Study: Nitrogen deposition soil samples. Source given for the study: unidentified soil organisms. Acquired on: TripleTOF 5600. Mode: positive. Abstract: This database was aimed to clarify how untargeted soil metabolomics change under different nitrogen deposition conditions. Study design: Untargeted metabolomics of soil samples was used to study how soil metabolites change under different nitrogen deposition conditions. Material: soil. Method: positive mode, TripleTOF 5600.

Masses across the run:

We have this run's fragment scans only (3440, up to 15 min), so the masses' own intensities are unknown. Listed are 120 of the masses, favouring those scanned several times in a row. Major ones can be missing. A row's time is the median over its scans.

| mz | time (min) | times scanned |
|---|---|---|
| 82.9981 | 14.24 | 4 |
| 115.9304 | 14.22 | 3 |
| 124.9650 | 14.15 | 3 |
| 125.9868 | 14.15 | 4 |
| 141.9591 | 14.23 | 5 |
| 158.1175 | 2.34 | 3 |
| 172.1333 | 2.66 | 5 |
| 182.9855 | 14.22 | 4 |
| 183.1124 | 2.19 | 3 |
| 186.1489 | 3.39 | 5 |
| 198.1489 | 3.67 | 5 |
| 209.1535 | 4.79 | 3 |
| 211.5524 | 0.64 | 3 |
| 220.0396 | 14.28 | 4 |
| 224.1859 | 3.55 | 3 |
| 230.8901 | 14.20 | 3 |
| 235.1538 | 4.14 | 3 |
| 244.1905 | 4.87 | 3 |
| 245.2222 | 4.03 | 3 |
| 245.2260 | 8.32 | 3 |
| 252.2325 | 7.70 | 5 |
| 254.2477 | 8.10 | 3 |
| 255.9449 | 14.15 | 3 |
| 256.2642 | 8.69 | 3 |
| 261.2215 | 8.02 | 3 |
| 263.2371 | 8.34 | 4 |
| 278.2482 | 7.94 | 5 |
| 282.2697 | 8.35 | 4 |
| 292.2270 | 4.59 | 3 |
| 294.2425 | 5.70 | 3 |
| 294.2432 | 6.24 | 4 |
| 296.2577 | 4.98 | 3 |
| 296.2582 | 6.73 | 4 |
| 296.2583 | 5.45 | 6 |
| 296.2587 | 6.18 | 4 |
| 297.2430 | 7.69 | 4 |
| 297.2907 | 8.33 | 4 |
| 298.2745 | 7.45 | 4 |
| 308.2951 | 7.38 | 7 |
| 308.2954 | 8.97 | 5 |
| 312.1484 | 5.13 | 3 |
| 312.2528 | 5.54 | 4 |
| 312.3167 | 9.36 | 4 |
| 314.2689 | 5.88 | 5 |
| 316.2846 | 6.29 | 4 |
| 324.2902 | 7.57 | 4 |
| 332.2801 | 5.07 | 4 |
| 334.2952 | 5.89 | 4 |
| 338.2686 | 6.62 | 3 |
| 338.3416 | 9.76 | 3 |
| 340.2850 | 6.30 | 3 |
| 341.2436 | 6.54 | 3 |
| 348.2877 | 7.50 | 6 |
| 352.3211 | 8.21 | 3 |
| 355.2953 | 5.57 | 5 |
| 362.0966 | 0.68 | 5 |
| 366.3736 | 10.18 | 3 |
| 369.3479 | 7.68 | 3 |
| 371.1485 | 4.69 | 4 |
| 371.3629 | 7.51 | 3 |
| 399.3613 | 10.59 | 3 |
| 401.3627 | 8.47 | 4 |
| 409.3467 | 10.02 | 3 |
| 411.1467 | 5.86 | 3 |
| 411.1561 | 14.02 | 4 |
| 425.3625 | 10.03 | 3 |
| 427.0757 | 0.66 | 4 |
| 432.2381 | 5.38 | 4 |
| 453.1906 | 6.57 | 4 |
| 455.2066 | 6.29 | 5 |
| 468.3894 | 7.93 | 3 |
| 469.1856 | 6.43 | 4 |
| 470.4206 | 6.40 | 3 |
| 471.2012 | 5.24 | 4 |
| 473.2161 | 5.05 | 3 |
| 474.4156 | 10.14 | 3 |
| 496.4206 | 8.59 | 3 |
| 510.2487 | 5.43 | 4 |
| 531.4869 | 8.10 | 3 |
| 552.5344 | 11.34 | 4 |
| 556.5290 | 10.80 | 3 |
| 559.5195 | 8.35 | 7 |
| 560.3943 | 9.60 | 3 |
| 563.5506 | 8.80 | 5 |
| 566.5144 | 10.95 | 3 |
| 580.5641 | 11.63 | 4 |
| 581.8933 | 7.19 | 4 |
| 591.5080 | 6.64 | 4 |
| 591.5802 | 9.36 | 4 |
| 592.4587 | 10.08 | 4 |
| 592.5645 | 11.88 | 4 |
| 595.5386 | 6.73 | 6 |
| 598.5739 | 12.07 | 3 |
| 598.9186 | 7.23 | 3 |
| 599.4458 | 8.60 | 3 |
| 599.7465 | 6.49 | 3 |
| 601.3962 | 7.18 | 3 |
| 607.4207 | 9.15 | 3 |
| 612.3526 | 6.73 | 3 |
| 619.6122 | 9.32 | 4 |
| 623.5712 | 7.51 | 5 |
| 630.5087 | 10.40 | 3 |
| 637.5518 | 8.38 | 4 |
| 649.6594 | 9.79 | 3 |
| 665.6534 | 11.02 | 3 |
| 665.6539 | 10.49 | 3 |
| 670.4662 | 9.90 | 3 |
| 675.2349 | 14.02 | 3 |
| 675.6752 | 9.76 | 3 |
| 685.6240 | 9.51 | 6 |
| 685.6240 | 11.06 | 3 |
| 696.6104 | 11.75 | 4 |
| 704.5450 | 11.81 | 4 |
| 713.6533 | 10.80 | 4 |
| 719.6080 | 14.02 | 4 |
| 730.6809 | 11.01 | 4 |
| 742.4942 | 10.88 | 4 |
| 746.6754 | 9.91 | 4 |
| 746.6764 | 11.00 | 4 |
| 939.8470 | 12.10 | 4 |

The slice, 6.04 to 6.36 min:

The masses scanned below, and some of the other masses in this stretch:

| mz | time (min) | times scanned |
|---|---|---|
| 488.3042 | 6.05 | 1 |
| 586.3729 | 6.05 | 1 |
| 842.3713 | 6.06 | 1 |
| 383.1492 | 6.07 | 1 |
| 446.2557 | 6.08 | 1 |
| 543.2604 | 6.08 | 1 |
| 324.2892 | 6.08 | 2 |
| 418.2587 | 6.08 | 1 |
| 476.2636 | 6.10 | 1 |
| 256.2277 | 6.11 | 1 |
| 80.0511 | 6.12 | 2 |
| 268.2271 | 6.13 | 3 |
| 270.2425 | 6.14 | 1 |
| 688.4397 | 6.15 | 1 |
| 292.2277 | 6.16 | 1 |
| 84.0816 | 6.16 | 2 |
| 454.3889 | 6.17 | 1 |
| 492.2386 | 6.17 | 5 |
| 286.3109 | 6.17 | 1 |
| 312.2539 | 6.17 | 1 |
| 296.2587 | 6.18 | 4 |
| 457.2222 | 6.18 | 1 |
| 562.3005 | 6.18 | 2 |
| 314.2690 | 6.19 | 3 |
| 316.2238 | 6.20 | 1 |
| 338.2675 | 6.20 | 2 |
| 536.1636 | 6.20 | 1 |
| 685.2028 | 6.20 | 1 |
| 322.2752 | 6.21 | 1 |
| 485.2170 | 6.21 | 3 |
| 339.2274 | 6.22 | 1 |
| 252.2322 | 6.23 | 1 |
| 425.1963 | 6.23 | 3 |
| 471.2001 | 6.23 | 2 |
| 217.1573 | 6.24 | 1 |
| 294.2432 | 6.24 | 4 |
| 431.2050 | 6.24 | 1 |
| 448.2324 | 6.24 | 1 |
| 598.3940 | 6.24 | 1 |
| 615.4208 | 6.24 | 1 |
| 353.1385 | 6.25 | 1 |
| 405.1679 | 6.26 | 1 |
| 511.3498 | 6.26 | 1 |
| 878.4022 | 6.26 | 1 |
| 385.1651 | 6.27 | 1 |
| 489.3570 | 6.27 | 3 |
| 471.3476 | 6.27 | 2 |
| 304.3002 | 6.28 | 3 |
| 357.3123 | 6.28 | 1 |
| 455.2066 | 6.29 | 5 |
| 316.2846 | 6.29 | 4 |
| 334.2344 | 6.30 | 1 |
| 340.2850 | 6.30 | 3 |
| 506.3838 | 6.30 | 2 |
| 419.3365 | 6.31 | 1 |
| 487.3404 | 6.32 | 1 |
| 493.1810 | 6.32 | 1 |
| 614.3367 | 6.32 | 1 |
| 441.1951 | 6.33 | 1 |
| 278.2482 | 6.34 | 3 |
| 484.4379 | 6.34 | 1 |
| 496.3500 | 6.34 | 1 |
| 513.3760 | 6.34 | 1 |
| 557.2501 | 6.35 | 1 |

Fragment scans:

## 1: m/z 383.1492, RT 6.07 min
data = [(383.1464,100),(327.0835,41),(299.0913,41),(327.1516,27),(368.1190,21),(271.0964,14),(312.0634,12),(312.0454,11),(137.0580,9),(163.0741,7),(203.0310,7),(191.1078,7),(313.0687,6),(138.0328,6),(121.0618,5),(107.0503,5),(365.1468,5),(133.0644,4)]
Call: Best ion formula, uncertain: C22H23O6+. Estimated probability 0.70.
Peaks: 107.0503 C7H7O+ | 133.0644 C9H9O+ | 163.0741 C10H11O2+ | 191.1078 C12H15O2+ | 271.0964 C16H15O4+ | 299.0913 C17H15O5+ | 313.0687 C17H13O6+ | 327.0835 C18H15O6+ | 383.1464 precursor
Candidates for C22H22O6 [M+H]+, with the chance of each: COc1c(O)cc(-c2coc3cc(O)cc(OC)c3c2=O)cc1CC=C(C)C: 0.09 | COc1ccc(-c2oc3cc(O)cc(O)c3c(=O)c2CC=C(C)C)cc1OC: 0.06 | COc1ccc(C=C2Oc3cc4c(c(O)c3C2=O)CCC(C)(C)O4)cc1OC: 0.06 | Piscerythrinetin, COc1cc(-c2coc3cc(O)cc(O)c3c2=O)cc(CC=C(C)C)c1OC: 0.05 | other: 0.74

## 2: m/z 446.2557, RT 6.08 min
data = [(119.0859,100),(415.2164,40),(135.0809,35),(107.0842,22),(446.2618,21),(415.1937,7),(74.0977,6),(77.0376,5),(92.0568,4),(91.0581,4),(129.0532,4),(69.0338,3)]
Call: Ion C25H36NO6+, likely [M+NH4]+ of C25H32O6; structure open. Estimated probability 0.87.
Peaks: 77.0376 C6H5+ | 107.0842 C8H11+ | 119.0859 C9H11+ | 135.0809 C9H11O+
Candidates for C25H32O6 [M+NH4]+, with the chance of each: Cc1ccc(C2OC(C(O)CO)C3OC(c4ccc(C)c(C)c4)OC(C)C3O2)cc1C: 0.13 | Cc1ccc(C2OC3COC(c4ccc(C(C)C)cc4)OC3C(C(O)CO)O2)cc1C: 0.09 | Cc1ccc(C2OCC3OC(c4ccc(C(C)C)cc4)OC(C(O)CO)C3O2)cc1C: 0.05 | other: 0.73

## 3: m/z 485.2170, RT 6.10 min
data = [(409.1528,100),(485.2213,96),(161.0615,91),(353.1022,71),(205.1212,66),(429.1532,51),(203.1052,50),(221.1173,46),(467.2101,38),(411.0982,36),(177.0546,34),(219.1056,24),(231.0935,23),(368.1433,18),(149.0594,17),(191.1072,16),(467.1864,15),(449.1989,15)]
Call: Best ion formula, uncertain: C27H33O8+. Estimated probability 0.58.
Peaks: 149.0594 C9H9O2+ | 177.0546 C10H9O3+ | 191.1072 C12H15O2+ | 203.1052 C13H15O2+ | 205.1212 C13H17O2+ | 221.1173 C13H17O3+ | 353.1022 C20H17O6+ | 429.1532 C23H25O8+ | 449.1989 C27H29O6+ | 467.2101 C27H31O7+ | 485.2213 precursor

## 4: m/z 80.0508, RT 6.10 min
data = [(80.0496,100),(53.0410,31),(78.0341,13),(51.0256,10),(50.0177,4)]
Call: Composition C5H6N+; not identified further.

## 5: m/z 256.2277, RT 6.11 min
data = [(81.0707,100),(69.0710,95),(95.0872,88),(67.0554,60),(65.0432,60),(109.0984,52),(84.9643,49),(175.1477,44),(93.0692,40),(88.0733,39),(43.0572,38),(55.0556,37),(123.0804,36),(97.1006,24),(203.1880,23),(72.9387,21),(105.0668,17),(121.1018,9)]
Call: Composition C15H30NO2+; not identified further. Estimated probability 1.00.
Peaks: 55.0556 C4H7+ | 67.0554 C5H7+ | 69.0710 C5H9+ | 81.0707 C6H9+ | 93.0692 C7H9+ | 97.1006 C7H13+ | 121.1018 C9H13+ | 123.0804 C8H11O+ | 175.1477 C13H19+

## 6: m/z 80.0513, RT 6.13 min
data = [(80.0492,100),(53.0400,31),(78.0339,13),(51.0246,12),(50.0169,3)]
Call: Composition C5H6N+; not identified further. Estimated probability 0.91. Likely class: Pyridines and derivatives.
Peaks: 53.0400 C4H5+ | 80.0492 precursor

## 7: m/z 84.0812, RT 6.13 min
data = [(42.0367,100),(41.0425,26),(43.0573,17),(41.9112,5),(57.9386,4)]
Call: Best ion formula, uncertain: C5H10N+. Possibly formed in the source. Much of the strong signal is not assigned to this ion.

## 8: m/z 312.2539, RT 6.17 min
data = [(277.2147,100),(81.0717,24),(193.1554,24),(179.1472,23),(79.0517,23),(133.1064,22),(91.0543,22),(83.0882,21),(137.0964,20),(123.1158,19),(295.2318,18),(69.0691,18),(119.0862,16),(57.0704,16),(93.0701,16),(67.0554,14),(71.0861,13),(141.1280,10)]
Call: Composition C18H34NO3+; not identified further. Estimated probability 1.00.
Peaks: 57.0704 C4H9+ | 67.0554 C5H7+ | 69.0691 C5H9+ | 71.0861 C5H11+ | 91.0543 C7H7+ | 93.0701 C7H9+ | 119.0862 C9H11+ | 123.1158 C9H15+ | 137.0964 C9H13O+ | 141.1280 C9H17O+ | 277.2147 C18H29O2+
Candidates for C18H30O3 [M+NH4]+, with the chance of each: 6-(5-octylfuran-2-yl)hexanoic acid, CCCCCCCCc1ccc(CCCCCC(=O)O)o1: 0.12 | other: 0.88

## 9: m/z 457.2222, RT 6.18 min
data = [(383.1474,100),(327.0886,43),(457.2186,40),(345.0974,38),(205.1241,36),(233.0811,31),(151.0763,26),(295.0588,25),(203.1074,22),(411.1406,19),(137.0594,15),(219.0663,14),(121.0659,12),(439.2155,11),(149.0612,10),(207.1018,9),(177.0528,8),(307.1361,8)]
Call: Fragments with one fitting formula: 121.0659 C8H9O+. Ranked ion formulas (unconfirmed): C27H29N4O3+ 0.24. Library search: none.

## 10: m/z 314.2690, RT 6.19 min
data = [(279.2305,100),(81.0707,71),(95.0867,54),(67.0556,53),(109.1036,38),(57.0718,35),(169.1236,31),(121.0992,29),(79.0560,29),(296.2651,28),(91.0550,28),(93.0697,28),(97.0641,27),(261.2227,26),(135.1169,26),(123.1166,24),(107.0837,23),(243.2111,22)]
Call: Composition C18H36NO3+; not identified further. Estimated probability 1.00.
Peaks: 67.0556 C5H7+ | 81.0707 C6H9+ | 91.0550 C7H7+ | 93.0697 C7H9+ | 95.0867 C7H11+ | 97.0641 C6H9O+ | 123.1166 C9H15+ | 135.1169 C10H15+ | 169.1236 C10H17O2+ | 243.2111 C18H27+ | 261.2227 C18H29O+ | 279.2305 C18H31O2+

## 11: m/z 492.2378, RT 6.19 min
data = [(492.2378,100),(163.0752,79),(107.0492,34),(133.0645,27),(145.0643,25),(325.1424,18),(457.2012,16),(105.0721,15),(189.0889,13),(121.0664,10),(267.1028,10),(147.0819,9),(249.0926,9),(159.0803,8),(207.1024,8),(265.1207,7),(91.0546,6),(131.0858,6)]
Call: Ion C29H34NO6+, likely [M+NH4]+ of C29H30O6; structure open. Estimated probability 0.94.
Peaks: 91.0546 C7H7+ | 107.0492 C7H7O+ | 131.0858 C10H11+ | 133.0645 C9H9O+ | 145.0643 C10H9O+ | 147.0819 C10H11O+ | 159.0803 C11H11O+ | 163.0752 C10H11O2+ | 207.1024 C12H15O3+ | 249.0926 C17H13O2+ | 265.1207 C18H17O2+ | 267.1028 C17H15O3+ | 325.1424 C20H21O4+ | 457.2012 C29H29O5+ | 492.2378 precursor
Candidates for C29H30O6 [M+NH4]+, with the chance of each: c1ccc(OCC2CO2)c(Cc2cccc(Cc3ccccc3OCC3CO3)c2OCC2CO2)c1: 0.09 | CC(c1ccc(OCC2CO2)cc1)(c1ccc(OCC2CO2)cc1)c1ccc(OCC2CO2)cc1: 0.06 | c1cc(OCC2CO2)ccc1Cc1ccc(Cc2ccc(OCC3CO3)cc2)c(OCC2CO2)c1: 0.04 | other: 0.81

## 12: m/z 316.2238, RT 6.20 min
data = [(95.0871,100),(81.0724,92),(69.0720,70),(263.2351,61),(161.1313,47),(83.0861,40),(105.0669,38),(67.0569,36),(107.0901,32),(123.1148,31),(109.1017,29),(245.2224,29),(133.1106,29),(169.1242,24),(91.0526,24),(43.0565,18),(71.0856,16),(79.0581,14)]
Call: Fragments with one fitting formula: 109.1017 C8H13+, 83.0861 C6H11+, 71.0856 C5H11+. No confident formula. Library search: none.

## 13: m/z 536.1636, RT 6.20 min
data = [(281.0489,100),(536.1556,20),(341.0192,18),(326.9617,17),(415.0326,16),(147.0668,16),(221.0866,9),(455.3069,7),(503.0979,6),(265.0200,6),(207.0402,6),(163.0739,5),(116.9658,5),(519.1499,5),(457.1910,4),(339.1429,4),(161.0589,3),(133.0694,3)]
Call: Reads as siloxane background ion. Estimated probability 0.95.

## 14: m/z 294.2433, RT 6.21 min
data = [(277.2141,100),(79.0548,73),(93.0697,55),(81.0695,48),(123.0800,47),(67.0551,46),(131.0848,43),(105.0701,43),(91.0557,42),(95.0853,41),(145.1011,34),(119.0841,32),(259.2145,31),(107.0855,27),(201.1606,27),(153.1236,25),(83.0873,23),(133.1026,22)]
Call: Composition C18H32NO2+; not identified further. Estimated probability 0.99.
Peaks: 67.0551 C5H7+ | 79.0548 C6H7+ | 81.0695 C6H9+ | 91.0557 C7H7+ | 93.0697 C7H9+ | 95.0853 C7H11+ | 105.0701 C8H9+ | 107.0855 C8H11+ | 119.0841 C9H11+ | 123.0800 C8H11O+ | 131.0848 C10H11+ | 133.1026 C10H13+ | 145.1011 C11H13+ | 277.2141 C18H29O2+

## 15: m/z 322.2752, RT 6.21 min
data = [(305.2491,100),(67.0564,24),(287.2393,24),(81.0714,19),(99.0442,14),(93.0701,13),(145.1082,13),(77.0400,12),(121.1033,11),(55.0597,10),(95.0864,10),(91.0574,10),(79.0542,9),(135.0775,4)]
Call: Tentatively mestanolone, CC12CCC(=O)CC1CCC1C2CCC2(C)C1CCC2(C)O (C20H32O2, [M+NH4]+). Estimated probability 0.50. Likely class: Steroids and steroid derivatives.
Peaks: 77.0400 C6H5+ | 79.0542 C6H7+ | 81.0714 C6H9+ | 93.0701 C7H9+ | 95.0864 C7H11+ | 99.0442 C5H7O2+ | 287.2393 C20H31O+ | 305.2491 C20H33O2+
Candidates for C20H32O2 [M+NH4]+, with the chance of each: mestanolone, CC12CCC(=O)CC1CCC1C2CCC2(C)C1CCC2(C)O: 0.50 | Drostanolone, CC1CC2(C)C(CCC3C4CCC(O)C4(C)CCC32)CC1=O: 0.08 | CC12CC(=O)CCC1CCC1C2CCC2(C)C1CCC2(C)O: 0.03 | other: 0.39

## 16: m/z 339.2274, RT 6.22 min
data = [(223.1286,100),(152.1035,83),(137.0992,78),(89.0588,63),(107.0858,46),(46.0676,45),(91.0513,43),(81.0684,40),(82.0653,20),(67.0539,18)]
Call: Fragments with one fitting formula: 107.0858 C8H11+, 89.0588 C4H9O2+, 82.0653 C5H8N+. Possible markers: 89.0588 (polyethylene glycol unit). No confident formula. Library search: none.

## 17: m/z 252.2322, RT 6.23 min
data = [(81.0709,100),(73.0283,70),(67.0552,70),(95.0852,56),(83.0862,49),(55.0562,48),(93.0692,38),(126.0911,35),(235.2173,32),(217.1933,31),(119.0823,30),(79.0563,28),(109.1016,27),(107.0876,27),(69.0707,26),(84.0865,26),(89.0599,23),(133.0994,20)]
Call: Composition C16H30NO+; not identified further. Estimated probability 1.00.
Peaks: 67.0552 C5H7+ | 69.0707 C5H9+ | 81.0709 C6H9+ | 83.0862 C6H11+ | 93.0692 C7H9+ | 95.0852 C7H11+ | 109.1016 C8H13+ | 126.0911 C7H12NO+ | 217.1933 C16H25+

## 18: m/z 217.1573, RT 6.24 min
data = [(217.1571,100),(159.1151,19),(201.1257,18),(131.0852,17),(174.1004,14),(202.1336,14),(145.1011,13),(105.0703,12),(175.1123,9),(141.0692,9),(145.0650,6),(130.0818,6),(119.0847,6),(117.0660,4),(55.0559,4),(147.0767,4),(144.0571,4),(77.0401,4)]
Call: Ion C15H21O+, likely [M+H]+ of C15H20O; structure open. Estimated probability 0.80.
Peaks: 77.0401 C6H5+ | 105.0703 C8H9+ | 119.0847 C9H11+ | 131.0852 C10H11+ | 145.0650 C10H9O+ | 145.1011 C11H13+ | 175.1123 C12H15O+ | 201.1257 C14H17O+ | 217.1571 precursor

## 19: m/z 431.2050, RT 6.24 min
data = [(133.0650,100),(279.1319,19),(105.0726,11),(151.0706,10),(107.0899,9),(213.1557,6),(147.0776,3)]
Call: Ion C24H31O7+, likely [M+H]+ of C24H30O7; structure open. Estimated probability 0.85. Likely class: Benzene and substituted derivatives. A better scan would help confirm this.
Peaks: 133.0650 C9H9O+

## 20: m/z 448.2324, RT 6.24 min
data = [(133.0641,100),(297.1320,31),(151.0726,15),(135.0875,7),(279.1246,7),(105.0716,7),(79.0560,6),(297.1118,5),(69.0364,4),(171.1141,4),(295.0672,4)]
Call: Elutes with scan 19, and together they fit one molecule, C24H30O7, as [M+H]+ there and [M+NH4]+ here. The ion is then C24H34NO7+.
Peaks: 133.0641 C9H9O+ | 279.1246 C15H19O5+ | 297.1320 C15H21O6+

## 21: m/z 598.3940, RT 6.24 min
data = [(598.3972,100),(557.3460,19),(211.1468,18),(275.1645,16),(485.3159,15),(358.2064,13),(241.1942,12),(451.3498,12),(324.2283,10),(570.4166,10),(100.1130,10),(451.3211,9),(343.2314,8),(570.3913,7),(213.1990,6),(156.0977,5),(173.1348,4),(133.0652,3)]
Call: Fragments with one fitting formula: 100.1130 C6H14N+. No confident formula. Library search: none.

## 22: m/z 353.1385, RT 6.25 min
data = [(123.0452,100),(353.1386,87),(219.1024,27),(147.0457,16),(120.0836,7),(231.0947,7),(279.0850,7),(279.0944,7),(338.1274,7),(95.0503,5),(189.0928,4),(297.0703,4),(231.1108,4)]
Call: Ion C21H21O5+, likely [M+H]+ of C21H20O5; structure open. A better scan would help confirm this. Estimated probability 0.72.
Peaks: 95.0503 C6H7O+ | 123.0452 C7H7O2+ | 189.0928 C12H13O2+ | 219.1024 C13H15O3+ | 353.1386 precursor

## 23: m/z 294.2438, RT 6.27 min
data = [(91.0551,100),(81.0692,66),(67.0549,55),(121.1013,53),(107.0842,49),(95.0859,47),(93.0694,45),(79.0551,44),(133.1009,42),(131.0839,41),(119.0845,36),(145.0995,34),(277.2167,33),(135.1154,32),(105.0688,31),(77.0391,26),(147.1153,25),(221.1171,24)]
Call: Composition C18H32NO2+; not identified further. Estimated probability 0.97.
Peaks: 67.0549 C5H7+ | 77.0391 C6H5+ | 79.0551 C6H7+ | 81.0692 C6H9+ | 91.0551 C7H7+ | 93.0694 C7H9+ | 95.0859 C7H11+ | 105.0688 C8H9+ | 107.0842 C8H11+ | 119.0845 C9H11+ | 121.1013 C9H13+ | 133.1009 C10H13+ | 277.2167 C18H29O2+

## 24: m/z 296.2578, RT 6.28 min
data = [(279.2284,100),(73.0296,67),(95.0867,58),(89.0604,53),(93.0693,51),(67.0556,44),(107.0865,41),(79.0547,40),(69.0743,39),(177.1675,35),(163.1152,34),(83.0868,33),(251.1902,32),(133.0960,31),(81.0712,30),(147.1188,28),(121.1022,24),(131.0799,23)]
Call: Composition C18H34NO2+; not identified further.

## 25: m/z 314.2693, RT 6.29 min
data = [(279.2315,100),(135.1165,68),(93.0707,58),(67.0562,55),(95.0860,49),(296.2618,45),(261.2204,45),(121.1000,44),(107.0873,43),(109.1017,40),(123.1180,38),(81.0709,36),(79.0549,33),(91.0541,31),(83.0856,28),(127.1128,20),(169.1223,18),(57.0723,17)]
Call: Composition C18H36NO3+; not identified further. Estimated probability 1.00.
Peaks: 79.0549 C6H7+ | 81.0709 C6H9+ | 83.0856 C6H11+ | 91.0541 C7H7+ | 93.0707 C7H9+ | 95.0860 C7H11+ | 109.1017 C8H13+ | 121.1000 C9H13+ | 123.1180 C9H15+ | 127.1128 C8H15O+ | 135.1165 C10H15+ | 169.1223 C10H17O2+ | 261.2204 C18H29O+ | 279.2315 C18H31O2+

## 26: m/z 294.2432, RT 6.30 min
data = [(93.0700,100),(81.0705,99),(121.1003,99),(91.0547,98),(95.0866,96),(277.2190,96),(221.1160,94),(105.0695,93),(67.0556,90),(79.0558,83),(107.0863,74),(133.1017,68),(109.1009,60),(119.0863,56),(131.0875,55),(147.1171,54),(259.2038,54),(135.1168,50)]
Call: Composition C18H32NO2+; not identified further. Estimated probability 0.97.
Peaks: 67.0556 C5H7+ | 81.0705 C6H9+ | 91.0547 C7H7+ | 93.0700 C7H9+ | 95.0866 C7H11+ | 105.0695 C8H9+ | 107.0863 C8H11+ | 109.1009 C8H13+ | 119.0863 C9H11+ | 121.1003 C9H13+ | 133.1017 C10H13+ | 135.1168 C10H15+ | 147.1171 C11H15+ | 259.2038 C18H27O+ | 277.2190 C18H29O2+

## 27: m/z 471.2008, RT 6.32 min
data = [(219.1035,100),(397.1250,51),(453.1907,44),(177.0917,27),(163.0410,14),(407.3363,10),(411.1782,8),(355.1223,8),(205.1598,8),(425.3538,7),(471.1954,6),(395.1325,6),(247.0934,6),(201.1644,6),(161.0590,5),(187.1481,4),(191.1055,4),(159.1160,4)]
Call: Ion C26H31O8+, likely [M+H]+ of C26H30O8; structure open. Estimated probability 0.85. Likely class: Isoflavonoids.
Peaks: 161.0590 C10H9O2+ | 177.0917 C11H13O2+ | 187.1481 C14H19+ | 191.1055 C12H15O2+ | 201.1644 C15H21+ | 205.1598 C14H21O+ | 219.1035 C13H15O3+ | 397.1250 C22H21O7+ | 411.1782 C24H27O6+ | 453.1907 C26H29O7+

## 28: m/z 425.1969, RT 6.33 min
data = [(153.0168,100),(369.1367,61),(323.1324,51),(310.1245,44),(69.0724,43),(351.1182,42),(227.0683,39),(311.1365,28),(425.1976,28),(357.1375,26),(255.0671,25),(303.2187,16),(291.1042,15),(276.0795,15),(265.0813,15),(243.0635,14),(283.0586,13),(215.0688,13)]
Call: Ion C25H29O6+, likely [M+H]+ of C25H28O6; structure open.

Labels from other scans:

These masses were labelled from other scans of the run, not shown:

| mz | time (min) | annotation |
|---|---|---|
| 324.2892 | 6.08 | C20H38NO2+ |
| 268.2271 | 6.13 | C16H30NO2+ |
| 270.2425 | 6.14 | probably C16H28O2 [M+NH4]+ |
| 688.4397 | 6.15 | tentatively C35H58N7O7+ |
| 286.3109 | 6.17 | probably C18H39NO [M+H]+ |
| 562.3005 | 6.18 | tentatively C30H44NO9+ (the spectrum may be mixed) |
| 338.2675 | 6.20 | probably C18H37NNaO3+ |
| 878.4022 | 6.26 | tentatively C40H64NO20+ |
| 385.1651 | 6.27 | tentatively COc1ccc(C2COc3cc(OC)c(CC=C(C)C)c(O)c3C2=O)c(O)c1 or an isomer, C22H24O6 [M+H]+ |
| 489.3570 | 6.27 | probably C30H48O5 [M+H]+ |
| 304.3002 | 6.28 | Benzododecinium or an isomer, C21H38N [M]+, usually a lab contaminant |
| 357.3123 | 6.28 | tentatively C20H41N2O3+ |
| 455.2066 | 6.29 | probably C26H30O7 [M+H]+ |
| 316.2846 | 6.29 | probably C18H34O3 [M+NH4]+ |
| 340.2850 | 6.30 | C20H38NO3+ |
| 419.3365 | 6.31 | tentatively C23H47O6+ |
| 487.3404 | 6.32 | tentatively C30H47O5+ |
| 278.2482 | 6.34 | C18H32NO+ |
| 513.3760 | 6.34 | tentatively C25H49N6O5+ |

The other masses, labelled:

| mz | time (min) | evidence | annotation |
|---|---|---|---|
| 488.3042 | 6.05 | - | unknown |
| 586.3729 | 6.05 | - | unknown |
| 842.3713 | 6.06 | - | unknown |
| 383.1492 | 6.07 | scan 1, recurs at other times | tentatively C22H23O6+ (perhaps background, or a peak's tail) |
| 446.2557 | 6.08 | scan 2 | probably C25H32O6 [M+NH4]+ |
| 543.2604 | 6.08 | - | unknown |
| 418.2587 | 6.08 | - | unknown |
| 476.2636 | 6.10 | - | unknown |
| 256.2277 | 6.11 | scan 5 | C15H30NO2+ |
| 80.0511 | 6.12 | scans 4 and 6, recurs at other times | probably C5H6N+ (perhaps background, or a peak's tail) |
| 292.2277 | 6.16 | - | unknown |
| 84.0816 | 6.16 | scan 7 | tentatively C5H10N+ (the spectrum may be mixed) |
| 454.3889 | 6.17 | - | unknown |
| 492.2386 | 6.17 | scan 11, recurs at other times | probably C29H30O6 [M+NH4]+ (perhaps background, or a peak's tail) |
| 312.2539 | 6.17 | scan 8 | C18H34NO3+ |
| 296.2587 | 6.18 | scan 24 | probably C18H34NO2+ |
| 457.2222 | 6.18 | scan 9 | unknown |
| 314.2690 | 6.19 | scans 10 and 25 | C18H36NO3+ |
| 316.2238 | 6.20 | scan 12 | unknown |
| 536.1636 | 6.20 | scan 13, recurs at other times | probably a siloxane background ion (perhaps background, or a peak's tail) |
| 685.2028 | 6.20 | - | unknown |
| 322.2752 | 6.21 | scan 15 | tentatively mestanolone, C20H32O2 [M+NH4]+ |
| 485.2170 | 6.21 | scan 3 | tentatively C27H33O8+ |
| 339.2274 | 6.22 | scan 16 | unknown |
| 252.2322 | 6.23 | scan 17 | C16H30NO+ |
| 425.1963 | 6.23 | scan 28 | probably C25H28O6 [M+H]+ |
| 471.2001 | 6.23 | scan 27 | probably C26H30O8 [M+H]+ |
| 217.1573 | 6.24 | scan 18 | probably C15H20O [M+H]+ |
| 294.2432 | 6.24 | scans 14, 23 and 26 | C18H32NO2+ |
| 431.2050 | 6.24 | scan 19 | probably C24H30O7 [M+H]+ |
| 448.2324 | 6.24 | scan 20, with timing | probably [M+NH4]+ of the molecule that gives 431.2050 (C24H30O7) |
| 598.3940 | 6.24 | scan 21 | unknown |
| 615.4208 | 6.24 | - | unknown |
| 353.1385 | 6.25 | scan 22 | probably C21H20O5 [M+H]+ |
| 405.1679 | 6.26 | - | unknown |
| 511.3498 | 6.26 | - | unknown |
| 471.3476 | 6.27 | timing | probably [M+H-H2O]+ of the molecule that gives 489.3570 (C30H48O5) |
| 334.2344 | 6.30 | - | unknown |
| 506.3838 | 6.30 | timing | probably [M+NH4]+ of the molecule that gives 489.3570 (C30H48O5) |
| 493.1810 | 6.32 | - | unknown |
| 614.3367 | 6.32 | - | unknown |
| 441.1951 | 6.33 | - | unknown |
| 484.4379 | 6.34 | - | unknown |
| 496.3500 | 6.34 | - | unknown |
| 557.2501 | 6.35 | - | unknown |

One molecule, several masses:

- At 6.24 min, 2 masses probably come from one molecule, C24H30O7: 431.2050 [M+H]+ and 448.2324 [M+NH4]+.
- At 6.27 min, 3 masses probably come from one molecule, C30H48O5: 489.3570 [M+H]+, 506.3838 [M+NH4]+ and 471.3476 [M+H-H2O]+.